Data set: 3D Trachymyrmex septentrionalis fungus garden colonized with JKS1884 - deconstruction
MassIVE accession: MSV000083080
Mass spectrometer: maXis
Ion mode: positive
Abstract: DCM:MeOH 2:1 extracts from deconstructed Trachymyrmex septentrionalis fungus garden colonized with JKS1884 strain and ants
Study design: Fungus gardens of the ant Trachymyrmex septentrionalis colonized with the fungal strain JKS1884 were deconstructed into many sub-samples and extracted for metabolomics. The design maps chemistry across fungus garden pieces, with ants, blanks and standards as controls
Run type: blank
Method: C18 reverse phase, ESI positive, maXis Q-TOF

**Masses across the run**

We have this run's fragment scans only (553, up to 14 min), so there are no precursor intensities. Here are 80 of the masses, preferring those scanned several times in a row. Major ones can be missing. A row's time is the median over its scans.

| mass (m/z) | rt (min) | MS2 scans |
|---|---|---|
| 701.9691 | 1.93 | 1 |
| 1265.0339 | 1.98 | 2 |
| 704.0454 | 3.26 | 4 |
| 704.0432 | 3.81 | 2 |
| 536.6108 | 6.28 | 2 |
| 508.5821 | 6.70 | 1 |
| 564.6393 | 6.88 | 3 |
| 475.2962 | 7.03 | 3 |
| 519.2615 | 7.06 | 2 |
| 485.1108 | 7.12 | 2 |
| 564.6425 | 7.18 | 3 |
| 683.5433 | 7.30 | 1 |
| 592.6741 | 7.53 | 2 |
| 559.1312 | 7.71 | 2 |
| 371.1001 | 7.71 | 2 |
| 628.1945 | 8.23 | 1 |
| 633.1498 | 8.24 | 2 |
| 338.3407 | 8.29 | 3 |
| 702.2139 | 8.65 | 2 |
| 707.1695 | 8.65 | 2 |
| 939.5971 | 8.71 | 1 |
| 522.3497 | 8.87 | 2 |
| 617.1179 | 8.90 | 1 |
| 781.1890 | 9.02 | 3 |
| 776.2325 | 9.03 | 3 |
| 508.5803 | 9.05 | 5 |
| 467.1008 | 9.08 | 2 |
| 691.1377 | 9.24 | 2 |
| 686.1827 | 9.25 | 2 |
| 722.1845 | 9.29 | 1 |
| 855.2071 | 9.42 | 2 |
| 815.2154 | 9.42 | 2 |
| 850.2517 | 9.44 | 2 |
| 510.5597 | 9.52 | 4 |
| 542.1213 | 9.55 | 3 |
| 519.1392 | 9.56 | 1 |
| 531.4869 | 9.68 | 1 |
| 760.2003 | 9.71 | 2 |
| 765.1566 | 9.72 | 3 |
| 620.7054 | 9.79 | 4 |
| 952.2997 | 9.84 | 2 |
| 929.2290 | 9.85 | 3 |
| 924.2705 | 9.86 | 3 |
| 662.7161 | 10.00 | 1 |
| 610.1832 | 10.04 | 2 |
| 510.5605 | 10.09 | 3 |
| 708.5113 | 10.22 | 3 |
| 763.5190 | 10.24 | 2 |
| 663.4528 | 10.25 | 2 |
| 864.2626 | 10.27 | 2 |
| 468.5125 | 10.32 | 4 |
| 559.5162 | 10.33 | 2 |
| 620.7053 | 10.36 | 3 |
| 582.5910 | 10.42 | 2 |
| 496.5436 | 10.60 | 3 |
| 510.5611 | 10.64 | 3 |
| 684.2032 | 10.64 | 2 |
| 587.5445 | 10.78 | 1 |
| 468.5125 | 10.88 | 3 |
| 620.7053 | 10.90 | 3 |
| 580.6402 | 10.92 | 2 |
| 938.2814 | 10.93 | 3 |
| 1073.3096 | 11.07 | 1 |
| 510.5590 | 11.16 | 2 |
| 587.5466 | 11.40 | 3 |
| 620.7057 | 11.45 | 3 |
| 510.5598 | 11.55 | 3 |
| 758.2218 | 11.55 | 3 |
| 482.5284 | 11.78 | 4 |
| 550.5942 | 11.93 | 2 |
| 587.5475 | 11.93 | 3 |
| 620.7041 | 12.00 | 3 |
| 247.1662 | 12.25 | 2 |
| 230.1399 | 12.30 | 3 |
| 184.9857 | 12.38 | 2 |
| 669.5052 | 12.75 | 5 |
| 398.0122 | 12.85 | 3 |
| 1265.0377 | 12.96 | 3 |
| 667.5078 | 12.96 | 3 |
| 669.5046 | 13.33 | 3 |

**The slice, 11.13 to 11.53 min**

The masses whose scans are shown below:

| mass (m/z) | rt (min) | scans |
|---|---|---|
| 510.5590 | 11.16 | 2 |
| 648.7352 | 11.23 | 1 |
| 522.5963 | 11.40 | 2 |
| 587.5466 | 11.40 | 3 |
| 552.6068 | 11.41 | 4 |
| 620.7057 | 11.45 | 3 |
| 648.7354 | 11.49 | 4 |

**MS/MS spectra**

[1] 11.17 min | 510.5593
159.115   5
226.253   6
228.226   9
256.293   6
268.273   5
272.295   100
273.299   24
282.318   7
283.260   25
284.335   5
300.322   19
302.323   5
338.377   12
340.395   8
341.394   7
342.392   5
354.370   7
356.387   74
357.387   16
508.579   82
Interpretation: The ion is C34H72NO+. This scan alone may not settle the call.

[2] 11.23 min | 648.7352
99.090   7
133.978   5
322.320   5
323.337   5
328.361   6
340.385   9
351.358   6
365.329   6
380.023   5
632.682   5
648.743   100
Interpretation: Ion formula probably C45H94N+. This scan alone may not settle the call.

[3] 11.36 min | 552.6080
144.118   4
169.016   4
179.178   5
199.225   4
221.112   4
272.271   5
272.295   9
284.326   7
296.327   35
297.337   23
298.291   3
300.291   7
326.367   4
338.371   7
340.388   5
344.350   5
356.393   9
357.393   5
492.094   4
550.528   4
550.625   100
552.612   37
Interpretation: Ion formula probably C37H78NO+. Much of the strong signal is not assigned to this ion.

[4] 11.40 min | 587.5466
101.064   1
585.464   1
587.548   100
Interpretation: The ion is C36H72N2NaO2+. This ion alone may not settle the call.

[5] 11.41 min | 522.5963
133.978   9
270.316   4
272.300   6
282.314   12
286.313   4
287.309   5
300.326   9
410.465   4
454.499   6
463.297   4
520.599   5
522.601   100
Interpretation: Assigned ions: 282.314 C19H40N+, 270.316 C18H40N+. Ion formula probably C36H76N+.

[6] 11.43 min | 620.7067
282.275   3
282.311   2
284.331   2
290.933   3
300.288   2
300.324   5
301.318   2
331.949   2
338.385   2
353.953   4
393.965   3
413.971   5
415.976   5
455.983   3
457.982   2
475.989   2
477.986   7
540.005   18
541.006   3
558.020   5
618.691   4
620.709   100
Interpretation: Likely inorganic or metal-containing ion.

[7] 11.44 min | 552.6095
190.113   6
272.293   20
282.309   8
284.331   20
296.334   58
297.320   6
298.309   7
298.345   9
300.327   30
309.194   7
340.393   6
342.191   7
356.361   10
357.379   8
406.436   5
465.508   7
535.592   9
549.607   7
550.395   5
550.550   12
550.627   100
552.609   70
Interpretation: Ion formula probably C37H78NO+. This scan alone may not settle the call.

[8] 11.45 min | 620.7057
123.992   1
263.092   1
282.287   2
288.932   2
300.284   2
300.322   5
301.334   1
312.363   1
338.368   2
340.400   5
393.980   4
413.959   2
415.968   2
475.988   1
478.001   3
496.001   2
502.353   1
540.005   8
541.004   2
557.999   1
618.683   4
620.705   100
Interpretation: Likely inorganic or metal-containing ion. This scan alone may not settle the call.

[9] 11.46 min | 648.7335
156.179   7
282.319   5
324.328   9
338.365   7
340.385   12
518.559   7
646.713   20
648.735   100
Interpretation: Ion formula probably C45H94N+. This scan alone may not settle the call.

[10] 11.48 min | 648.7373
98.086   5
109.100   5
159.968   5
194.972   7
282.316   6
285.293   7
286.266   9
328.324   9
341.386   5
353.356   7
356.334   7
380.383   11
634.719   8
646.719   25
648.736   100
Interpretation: Ion formula probably C45H94N+. This scan alone may not settle the call.

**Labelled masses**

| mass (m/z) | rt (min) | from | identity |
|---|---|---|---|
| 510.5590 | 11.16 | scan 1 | probably C34H72NO+ |
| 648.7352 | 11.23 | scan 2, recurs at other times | tentatively C45H94N+ (perhaps background, or a peak's tail) |
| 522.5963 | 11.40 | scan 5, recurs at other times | tentatively C36H76N+ (perhaps background, or a peak's tail) |
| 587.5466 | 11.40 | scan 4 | probably C36H72N2NaO2+ |
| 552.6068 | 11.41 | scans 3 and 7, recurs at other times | tentatively C37H78NO+ (the spectrum may be mixed) (perhaps background, or a peak's tail) |
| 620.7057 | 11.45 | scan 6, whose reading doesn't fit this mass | unlabelled |
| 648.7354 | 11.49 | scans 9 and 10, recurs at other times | tentatively C45H94N+ (perhaps background, or a peak's tail) |